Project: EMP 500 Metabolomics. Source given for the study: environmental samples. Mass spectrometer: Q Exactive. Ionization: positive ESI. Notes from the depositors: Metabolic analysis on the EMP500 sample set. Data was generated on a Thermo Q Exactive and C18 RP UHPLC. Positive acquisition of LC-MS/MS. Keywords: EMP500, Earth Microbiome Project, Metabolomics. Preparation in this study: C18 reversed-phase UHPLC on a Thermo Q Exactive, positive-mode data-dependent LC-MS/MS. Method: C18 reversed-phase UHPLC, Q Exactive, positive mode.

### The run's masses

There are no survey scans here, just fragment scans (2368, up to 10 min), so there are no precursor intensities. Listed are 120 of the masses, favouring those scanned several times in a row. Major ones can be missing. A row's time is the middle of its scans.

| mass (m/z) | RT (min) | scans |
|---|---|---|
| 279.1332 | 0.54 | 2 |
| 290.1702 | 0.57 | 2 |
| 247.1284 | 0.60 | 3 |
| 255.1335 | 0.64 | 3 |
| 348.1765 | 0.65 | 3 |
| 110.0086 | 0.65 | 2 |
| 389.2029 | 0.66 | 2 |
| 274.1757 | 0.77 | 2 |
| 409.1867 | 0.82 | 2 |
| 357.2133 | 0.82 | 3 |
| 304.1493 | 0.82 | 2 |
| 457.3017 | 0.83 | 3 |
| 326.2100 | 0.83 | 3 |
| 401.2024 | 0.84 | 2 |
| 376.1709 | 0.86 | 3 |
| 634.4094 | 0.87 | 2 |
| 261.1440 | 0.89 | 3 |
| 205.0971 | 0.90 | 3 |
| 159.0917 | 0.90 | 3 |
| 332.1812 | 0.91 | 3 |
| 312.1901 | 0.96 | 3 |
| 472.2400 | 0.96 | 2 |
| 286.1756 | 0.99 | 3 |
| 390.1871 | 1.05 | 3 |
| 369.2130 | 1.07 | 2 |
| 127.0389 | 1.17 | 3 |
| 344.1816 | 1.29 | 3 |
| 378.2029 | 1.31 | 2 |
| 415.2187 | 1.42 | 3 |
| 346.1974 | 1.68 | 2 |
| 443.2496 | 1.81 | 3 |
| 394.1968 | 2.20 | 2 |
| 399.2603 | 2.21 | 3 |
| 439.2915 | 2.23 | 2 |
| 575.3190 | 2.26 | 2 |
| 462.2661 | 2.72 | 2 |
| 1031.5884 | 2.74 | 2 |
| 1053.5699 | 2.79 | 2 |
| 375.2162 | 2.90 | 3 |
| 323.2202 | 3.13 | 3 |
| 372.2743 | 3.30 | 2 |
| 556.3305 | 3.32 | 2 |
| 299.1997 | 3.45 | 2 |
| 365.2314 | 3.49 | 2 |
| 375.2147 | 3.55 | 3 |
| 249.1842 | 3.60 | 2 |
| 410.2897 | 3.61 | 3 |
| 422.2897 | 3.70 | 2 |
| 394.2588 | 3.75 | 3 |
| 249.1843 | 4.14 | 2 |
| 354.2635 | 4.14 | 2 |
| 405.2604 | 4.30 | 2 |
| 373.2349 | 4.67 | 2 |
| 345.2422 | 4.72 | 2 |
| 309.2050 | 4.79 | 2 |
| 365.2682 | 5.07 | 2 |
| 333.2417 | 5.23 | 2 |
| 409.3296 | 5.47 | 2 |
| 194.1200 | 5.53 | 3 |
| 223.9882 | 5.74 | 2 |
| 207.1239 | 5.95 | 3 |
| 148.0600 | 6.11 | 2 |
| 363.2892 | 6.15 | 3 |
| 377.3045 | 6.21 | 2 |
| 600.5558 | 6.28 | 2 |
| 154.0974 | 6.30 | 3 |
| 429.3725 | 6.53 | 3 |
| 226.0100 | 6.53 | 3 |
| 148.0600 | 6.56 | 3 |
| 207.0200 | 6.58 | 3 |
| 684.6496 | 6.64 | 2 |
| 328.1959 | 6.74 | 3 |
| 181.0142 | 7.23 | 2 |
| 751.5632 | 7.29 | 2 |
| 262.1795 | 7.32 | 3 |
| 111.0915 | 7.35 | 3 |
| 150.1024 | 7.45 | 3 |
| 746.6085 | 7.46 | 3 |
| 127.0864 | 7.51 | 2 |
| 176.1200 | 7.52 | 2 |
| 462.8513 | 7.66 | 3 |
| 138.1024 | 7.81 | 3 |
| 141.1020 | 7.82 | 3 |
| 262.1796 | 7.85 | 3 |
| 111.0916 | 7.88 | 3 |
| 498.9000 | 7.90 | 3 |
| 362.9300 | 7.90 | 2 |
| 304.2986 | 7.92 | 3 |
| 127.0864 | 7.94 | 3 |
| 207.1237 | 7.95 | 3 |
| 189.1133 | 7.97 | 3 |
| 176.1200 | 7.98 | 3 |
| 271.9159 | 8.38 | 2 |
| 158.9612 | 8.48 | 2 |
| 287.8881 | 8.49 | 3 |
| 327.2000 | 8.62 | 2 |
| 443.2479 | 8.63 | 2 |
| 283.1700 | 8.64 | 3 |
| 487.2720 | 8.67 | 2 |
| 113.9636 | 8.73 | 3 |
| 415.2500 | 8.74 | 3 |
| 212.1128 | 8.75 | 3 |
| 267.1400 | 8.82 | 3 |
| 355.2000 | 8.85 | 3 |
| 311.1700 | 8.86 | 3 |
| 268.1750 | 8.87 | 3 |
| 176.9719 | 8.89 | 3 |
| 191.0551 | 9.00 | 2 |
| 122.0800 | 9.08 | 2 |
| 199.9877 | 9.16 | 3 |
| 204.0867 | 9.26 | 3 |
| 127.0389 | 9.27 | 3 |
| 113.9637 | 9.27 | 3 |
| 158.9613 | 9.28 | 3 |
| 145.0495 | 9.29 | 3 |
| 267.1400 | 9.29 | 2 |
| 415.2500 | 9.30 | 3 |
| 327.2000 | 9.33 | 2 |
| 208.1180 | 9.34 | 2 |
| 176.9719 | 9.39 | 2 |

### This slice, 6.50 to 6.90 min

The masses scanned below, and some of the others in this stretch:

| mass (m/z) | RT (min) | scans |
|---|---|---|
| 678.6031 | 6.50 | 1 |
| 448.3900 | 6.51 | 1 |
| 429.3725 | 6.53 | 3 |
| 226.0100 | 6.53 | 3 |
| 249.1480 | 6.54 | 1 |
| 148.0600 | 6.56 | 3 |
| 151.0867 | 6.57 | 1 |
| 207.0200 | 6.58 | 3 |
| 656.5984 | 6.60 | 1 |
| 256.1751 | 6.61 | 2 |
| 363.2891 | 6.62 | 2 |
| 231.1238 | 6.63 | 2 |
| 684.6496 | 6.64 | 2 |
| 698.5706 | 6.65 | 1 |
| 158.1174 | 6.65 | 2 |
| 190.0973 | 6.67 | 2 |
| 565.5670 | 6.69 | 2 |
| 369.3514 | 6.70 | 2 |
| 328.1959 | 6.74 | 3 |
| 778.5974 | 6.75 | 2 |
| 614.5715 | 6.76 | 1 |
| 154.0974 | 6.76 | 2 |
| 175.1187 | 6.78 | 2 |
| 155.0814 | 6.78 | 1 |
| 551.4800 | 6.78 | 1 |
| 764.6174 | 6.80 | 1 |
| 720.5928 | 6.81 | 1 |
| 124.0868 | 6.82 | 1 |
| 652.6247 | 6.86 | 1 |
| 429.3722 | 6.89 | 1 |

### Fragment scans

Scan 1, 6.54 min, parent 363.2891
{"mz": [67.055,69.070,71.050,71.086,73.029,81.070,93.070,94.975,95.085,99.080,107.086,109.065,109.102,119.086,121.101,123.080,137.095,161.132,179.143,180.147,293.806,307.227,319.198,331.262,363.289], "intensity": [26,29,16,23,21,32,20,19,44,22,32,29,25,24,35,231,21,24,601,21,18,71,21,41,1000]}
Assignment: Composition C23H39O3+; not identified further. Likely class: Fatty Acyls.
Assigned peaks: 363.289 C23H39O3+ (precursor); 331.262 C22H35O2+; 307.227 C19H31O3+; 179.143 C12H19O+; 161.132 C12H17+; 123.080 C8H11O+; 121.101 C9H13+; 119.086 C9H11+; 109.102 C8H13+; 109.065 C7H9O+; 107.086 C8H11+; 95.085 C7H11+; 81.070 C6H9+; 69.070 C5H9+; 67.055 C5H7+

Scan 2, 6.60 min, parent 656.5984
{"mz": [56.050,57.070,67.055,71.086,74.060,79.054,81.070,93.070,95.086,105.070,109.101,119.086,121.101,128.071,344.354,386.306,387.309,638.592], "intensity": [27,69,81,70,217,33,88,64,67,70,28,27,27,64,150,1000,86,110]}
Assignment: Formula candidates: C43H78NO3+ 0.59. Under C43H78NO3+: peaks explained: 386.306 C25H40NO2+, 344.354 C21H46NO2+, 128.071 C6H10NO2+, 105.070 C8H9+, 95.086 C7H11+, 93.070 C7H9+, 81.070 C6H9+, 74.060 C3H8NO+, 71.086 C5H11+, 67.055 C5H7+, 57.070 C4H9+.

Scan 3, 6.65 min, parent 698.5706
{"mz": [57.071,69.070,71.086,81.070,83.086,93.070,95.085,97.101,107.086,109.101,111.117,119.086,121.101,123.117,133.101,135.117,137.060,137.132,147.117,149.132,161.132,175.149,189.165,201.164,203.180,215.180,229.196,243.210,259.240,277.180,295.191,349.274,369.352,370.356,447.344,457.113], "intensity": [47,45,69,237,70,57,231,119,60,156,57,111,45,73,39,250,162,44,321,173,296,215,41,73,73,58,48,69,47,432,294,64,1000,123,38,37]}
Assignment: Best ion formula, uncertain: C44H76NO5+.
Assigned peaks: 369.352 C27H45+; 349.274 C22H37O3+; 295.191 C17H27O4+; 277.180 C17H25O3+; 243.210 C18H27+; 229.196 C17H25+; 215.180 C16H23+; 203.180 C15H23+; 201.164 C15H21+; 175.149 C13H19+; 161.132 C12H17+; 149.132 C11H17+; 147.117 C11H15+; 137.132 C10H17+; 137.060 C8H9O2+; 135.117 C10H15+; 123.117 C9H15+; 121.101 C9H13+; 119.086 C9H11+; 111.117 C8H15+; 109.101 C8H13+; 107.086 C8H11+; 97.101 C7H13+; 95.085 C7H11+; 93.070 C7H9+; 83.086 C6H11+; 81.070 C6H9+; 71.086 C5H11+; 69.070 C5H9+; 57.071 C4H9+

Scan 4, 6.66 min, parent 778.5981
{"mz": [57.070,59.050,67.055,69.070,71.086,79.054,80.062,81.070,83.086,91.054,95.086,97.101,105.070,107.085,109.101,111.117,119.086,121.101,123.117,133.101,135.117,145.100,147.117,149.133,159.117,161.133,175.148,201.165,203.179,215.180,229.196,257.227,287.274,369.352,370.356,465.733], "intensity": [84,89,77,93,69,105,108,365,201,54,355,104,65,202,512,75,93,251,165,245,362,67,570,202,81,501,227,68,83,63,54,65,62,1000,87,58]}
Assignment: Likely formula C49H76O6 ([M+NH4]+, ion C49H80NO6+).
Assigned peaks: 369.352 C27H45+; 287.274 C21H35+; 257.227 C19H29+; 215.180 C16H23+; 203.179 C15H23+; 175.148 C13H19+; 161.133 C12H17+; 159.117 C12H15+; 149.133 C11H17+; 147.117 C11H15+; 145.100 C11H13+; 135.117 C10H15+; 133.101 C10H13+; 123.117 C9H15+; 121.101 C9H13+; 119.086 C9H11+; 111.117 C8H15+; 109.101 C8H13+; 107.085 C8H11+; 105.070 C8H9+; 97.101 C7H13+; 95.086 C7H11+; 91.054 C7H7+; 83.086 C6H11+; 81.070 C6H9+; 79.054 C6H7+; 71.086 C5H11+; 69.070 C5H9+; 67.055 C5H7+; 59.050 C3H7O+; 57.070 C4H9+

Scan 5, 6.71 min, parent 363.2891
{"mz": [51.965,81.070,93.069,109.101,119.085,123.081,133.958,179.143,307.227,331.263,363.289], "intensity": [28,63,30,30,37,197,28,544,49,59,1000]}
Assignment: Composition C23H39O3+; not identified further. Likely class: Fatty Acyls.
Assigned peaks: 363.289 C23H39O3+ (precursor); 331.263 C22H35O2+; 307.227 C19H31O3+; 179.143 C12H19O+; 123.081 C8H11O+; 119.085 C9H11+; 109.101 C8H13+; 93.069 C7H9+; 81.070 C6H9+

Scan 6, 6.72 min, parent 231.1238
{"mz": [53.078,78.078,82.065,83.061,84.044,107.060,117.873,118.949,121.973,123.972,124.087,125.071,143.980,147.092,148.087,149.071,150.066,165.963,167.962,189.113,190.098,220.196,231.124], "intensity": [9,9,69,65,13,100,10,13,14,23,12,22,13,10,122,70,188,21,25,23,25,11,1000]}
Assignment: Likely formula C12H14N4O ([M+H]+, ion C12H15N4O+).
Structure candidates for C12H14N4O [M+H]+, most likely first: Cc1cc(-n2c(C)nc(C)cc2=O)nc(C)n1 (in silico) 0.06; Cc1cc(N2N=C(C3CC3)CC2=O)nc(C)n1 0.04; none of these 0.90
Assigned peaks: 231.124 C12H15N4O+ (precursor); 190.098 C10H12N3O+; 189.113 C10H13N4+; 150.066 C7H8N3O+; 149.071 C8H9N2O+; 148.087 C8H10N3+; 147.092 C9H11N2+; 125.071 C6H9N2O+; 124.087 C6H10N3+; 107.060 C6H7N2+; 84.044 C4H6NO+; 83.061 C4H7N2+; 82.065 C5H8N+

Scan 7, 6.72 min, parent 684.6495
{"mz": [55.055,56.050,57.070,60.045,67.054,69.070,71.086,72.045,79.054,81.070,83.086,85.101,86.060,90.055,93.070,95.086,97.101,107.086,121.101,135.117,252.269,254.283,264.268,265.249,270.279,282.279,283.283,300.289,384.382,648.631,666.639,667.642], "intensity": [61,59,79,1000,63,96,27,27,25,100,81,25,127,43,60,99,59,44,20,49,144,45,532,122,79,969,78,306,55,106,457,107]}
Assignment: Composition C42H86NO5+; not identified further. Likely class: Sphingolipids.
Assigned peaks: 666.639 C42H84NO4+; 648.631 C42H82NO3+; 384.382 C24H50NO2+; 300.289 C18H38NO2+; 282.279 C18H36NO+; 270.279 C17H36NO+; 264.268 C18H34N+; 254.283 C17H36N+; 252.269 C17H34N+; 135.117 C10H15+; 107.086 C8H11+; 97.101 C7H13+; 95.086 C7H11+; 93.070 C7H9+; 90.055 C3H8NO2+; 86.060 C4H8NO+; 83.086 C6H11+; 81.070 C6H9+; 69.070 C5H9+; 67.054 C5H7+; 60.045 C2H6NO+; 57.070 C4H9+; 56.050 C3H6N+; 55.055 C4H7+

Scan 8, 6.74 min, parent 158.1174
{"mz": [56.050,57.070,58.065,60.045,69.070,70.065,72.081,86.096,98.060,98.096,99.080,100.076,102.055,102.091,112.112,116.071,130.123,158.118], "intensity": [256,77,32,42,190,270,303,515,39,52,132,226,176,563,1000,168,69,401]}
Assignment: Likely formula C8H15NO2 ([M+H]+, ion C8H16NO2+).
Structure candidates for C8H15NO2 [M+H]+, most likely first: 2-(ethenylamino)-4-methylpentanoic acid, C=CNC(CC(C)C)C(=O)O 0.12; 2-methyl-4-(2-methylpropyl)-1,3-oxazolidin-5-one, CC(C)CC1NC(C)OC1=O 0.04; none of these 0.84
Assigned peaks: 158.118 C8H16NO2+ (precursor); 130.123 C7H16NO+; 116.071 C5H10NO2+; 112.112 C7H14N+; 102.091 C5H12NO+; 102.055 C4H8NO2+; 100.076 C5H10NO+; 99.080 C6H11O+; 98.096 C6H12N+; 86.096 C5H12N+; 72.081 C4H10N+; 70.065 C4H8N+; 69.070 C5H9+; 60.045 C2H6NO+; 57.070 C4H9+; 56.050 C3H6N+

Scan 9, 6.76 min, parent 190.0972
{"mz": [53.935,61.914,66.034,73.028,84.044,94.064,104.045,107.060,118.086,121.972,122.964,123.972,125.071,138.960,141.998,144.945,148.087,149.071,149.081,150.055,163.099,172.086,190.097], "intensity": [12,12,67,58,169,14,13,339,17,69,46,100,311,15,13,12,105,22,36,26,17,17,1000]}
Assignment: Likely formula C10H11N3O ([M+H]+, ion C10H12N3O+).
Structure candidates for C10H11N3O [M+H]+, most likely first: Cc1cc(C)n2c(=O)cc(C)nc2n1 (in silico) 0.20; none of these 0.80
Assigned peaks: 190.097 C10H12N3O+ (precursor); 149.071 C8H9N2O+; 148.087 C8H10N3+; 125.071 C6H9N2O+; 107.060 C6H7N2+; 84.044 C4H6NO+; 66.034 C4H4N+

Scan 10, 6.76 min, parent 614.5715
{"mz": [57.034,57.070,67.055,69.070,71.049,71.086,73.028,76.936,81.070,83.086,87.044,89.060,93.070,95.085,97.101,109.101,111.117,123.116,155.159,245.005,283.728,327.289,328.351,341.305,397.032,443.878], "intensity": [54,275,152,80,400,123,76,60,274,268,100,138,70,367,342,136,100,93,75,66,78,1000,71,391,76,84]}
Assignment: Likely formula C37H72O5 ([M+NH4]+, ion C37H76NO5+). Likely class: Glycerolipids.
Assigned peaks: 341.305 C21H41O3+; 327.289 C20H39O3+; 123.116 C9H15+; 111.117 C8H15+; 109.101 C8H13+; 97.101 C7H13+; 95.085 C7H11+; 93.070 C7H9+; 87.044 C4H7O2+; 83.086 C6H11+; 81.070 C6H9+; 73.028 C3H5O2+; 71.086 C5H11+; 71.049 C4H7O+; 69.070 C5H9+; 67.055 C5H7+; 57.070 C4H9+; 57.034 C3H5O+

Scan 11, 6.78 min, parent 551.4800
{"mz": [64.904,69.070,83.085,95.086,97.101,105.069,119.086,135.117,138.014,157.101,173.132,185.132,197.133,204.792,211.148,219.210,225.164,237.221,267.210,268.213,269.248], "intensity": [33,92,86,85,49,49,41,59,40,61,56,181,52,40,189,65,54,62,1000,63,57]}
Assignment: Best ion formula, uncertain: C38H63O2+.
Structure candidates for C38H62O2 [M+H]+, most likely first: CCCCCCCCCCCCCCCCCC(=O)OCC=C(C)C=CC=C(C)C=CC1=C(C)C=CCC1(C)C (in silico) 0.18; none of these 0.82
Assigned peaks: 269.248 C17H33O2+; 267.210 C20H27+; 237.221 C16H29O+; 225.164 C17H21+; 219.210 C16H27+; 211.148 C16H19+; 197.133 C15H17+; 185.132 C14H17+; 173.132 C13H17+; 157.101 C12H13+; 135.117 C10H15+; 119.086 C9H11+; 105.069 C8H9+; 97.101 C7H13+; 95.086 C7H11+; 83.085 C6H11+; 69.070 C5H9+

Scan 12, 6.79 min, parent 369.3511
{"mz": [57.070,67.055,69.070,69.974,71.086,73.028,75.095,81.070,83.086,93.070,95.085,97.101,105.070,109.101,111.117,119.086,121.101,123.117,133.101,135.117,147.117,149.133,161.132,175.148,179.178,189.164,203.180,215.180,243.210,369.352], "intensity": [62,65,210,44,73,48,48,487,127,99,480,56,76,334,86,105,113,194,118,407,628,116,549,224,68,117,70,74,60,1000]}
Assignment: Composition C27H45+; not identified further.
Assigned peaks: 369.352 C27H45+ (precursor); 243.210 C18H27+; 215.180 C16H23+; 203.180 C15H23+; 189.164 C14H21+; 179.178 C13H23+; 175.148 C13H19+; 161.132 C12H17+; 149.133 C11H17+; 147.117 C11H15+; 135.117 C10H15+; 133.101 C10H13+; 123.117 C9H15+; 121.101 C9H13+; 119.086 C9H11+; 111.117 C8H15+; 109.101 C8H13+; 105.070 C8H9+; 97.101 C7H13+; 95.085 C7H11+; 93.070 C7H9+; 83.086 C6H11+; 81.070 C6H9+; 71.086 C5H11+; 69.070 C5H9+; 67.055 C5H7+; 57.070 C4H9+

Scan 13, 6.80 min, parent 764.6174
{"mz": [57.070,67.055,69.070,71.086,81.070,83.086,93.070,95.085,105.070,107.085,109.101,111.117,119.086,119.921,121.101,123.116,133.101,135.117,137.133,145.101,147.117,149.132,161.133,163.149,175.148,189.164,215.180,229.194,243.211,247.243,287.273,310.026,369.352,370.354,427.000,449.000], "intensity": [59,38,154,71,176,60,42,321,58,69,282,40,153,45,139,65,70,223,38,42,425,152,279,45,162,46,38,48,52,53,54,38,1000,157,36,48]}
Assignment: Fragments with one fitting formula: 161.133 C12H17+, 149.132 C11H17+, 147.117 C11H15+, 135.117 C10H15+, 133.101 C10H13+, 123.116 C9H15+, 121.101 C9H13+, 119.086 C9H11+, 109.101 C8H13+, 107.085 C8H11+, 105.070 C8H9+, 95.085 C7H11+, 83.086 C6H11+, 81.070 C6H9+, 71.086 C5H11+, 69.070 C5H9+, 57.070 C4H9+.

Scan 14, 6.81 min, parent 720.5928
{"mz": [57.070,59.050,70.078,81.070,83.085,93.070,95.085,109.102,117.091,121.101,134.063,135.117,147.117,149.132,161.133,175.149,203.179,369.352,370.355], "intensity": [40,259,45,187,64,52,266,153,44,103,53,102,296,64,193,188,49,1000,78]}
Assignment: Formula candidates: C47H78NO4+ 0.55. Under C47H78NO4+: fragment formulas: 369.352 C27H45+, 203.179 C15H23+, 175.149 C13H19+, 161.133 C12H17+, 149.132 C11H17+, 147.117 C11H15+, 135.117 C10H15+, 121.101 C9H13+, 117.091 C6H13O2+, 109.102 C8H13+, 95.085 C7H11+, 93.070 C7H9+, 83.085 C6H11+, 81.070 C6H9+, 59.050 C3H7O+.

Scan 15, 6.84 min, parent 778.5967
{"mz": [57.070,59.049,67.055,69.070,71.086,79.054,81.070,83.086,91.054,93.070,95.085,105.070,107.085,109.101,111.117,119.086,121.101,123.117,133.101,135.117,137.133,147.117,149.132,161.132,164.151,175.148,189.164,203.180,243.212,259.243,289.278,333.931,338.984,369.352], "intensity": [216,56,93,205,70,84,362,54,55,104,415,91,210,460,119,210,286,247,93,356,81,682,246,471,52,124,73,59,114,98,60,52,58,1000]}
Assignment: Likely formula C49H76O6 ([M+NH4]+, ion C49H80NO6+).
Assigned peaks: 369.352 C27H45+; 259.243 C19H31+; 243.212 C18H27+; 203.180 C15H23+; 189.164 C14H21+; 175.148 C13H19+; 161.132 C12H17+; 149.132 C11H17+; 147.117 C11H15+; 137.133 C10H17+; 135.117 C10H15+; 133.101 C10H13+; 123.117 C9H15+; 121.101 C9H13+; 119.086 C9H11+; 111.117 C8H15+; 109.101 C8H13+; 107.085 C8H11+; 105.070 C8H9+; 95.085 C7H11+; 93.070 C7H9+; 91.054 C7H7+; 83.086 C6H11+; 81.070 C6H9+; 79.054 C6H7+; 71.086 C5H11+; 69.070 C5H9+; 67.055 C5H7+; 59.049 C3H7O+; 57.070 C4H9+

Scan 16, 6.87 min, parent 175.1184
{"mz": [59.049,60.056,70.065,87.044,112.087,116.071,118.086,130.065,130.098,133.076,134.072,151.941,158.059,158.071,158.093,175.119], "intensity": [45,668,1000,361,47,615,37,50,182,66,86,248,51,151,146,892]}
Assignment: Level 3: C6H14N4O2 | [M+H]+ | Arginine or isomer | N=C(N)NCCCC(N)C(=O)O.
Assigned peaks: 175.119 C6H15N4O2+ (precursor); 158.093 C6H12N3O2+; 130.098 C5H12N3O+; 116.071 C5H10NO2+; 70.065 C4H8N+

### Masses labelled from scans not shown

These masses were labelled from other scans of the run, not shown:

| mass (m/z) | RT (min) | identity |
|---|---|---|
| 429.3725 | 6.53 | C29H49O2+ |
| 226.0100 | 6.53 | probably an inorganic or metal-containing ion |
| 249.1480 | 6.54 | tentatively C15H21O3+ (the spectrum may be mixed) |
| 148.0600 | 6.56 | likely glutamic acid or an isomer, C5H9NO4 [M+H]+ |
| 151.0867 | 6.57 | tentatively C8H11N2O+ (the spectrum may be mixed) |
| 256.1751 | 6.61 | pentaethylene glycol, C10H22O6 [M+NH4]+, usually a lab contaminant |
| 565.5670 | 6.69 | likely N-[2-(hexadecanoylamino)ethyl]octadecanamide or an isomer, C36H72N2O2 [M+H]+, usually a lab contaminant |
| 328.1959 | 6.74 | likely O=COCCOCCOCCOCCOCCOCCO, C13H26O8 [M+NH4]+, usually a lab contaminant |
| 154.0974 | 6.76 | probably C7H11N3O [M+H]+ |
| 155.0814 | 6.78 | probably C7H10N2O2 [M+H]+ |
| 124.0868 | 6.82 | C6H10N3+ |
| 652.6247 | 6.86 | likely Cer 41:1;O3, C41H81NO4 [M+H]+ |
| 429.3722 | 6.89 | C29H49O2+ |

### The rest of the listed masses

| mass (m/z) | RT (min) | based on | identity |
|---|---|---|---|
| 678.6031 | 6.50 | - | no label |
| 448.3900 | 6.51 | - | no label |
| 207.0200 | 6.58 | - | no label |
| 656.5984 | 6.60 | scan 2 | no label |
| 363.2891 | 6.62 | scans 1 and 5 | C23H39O3+ |
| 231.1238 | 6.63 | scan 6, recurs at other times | probably C12H14N4O [M+H]+ (perhaps background, or a peak's tail) |
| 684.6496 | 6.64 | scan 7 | C42H86NO5+ |
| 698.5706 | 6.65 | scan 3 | tentatively C44H76NO5+ |
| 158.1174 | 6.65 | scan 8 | probably C8H15NO2 [M+H]+ |
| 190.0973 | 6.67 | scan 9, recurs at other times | probably C10H11N3O [M+H]+ (perhaps background, or a peak's tail) |
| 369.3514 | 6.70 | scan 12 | C27H45+ |
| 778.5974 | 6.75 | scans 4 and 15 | probably C49H76O6 [M+NH4]+ |
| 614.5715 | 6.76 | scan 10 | probably C37H72O5 [M+NH4]+ |
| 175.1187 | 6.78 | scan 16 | tentatively Arginine or an isomer, C6H14N4O2 [M+H]+ |
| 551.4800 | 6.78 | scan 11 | tentatively C38H63O2+ |
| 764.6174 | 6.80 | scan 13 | no label |
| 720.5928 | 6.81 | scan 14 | no label |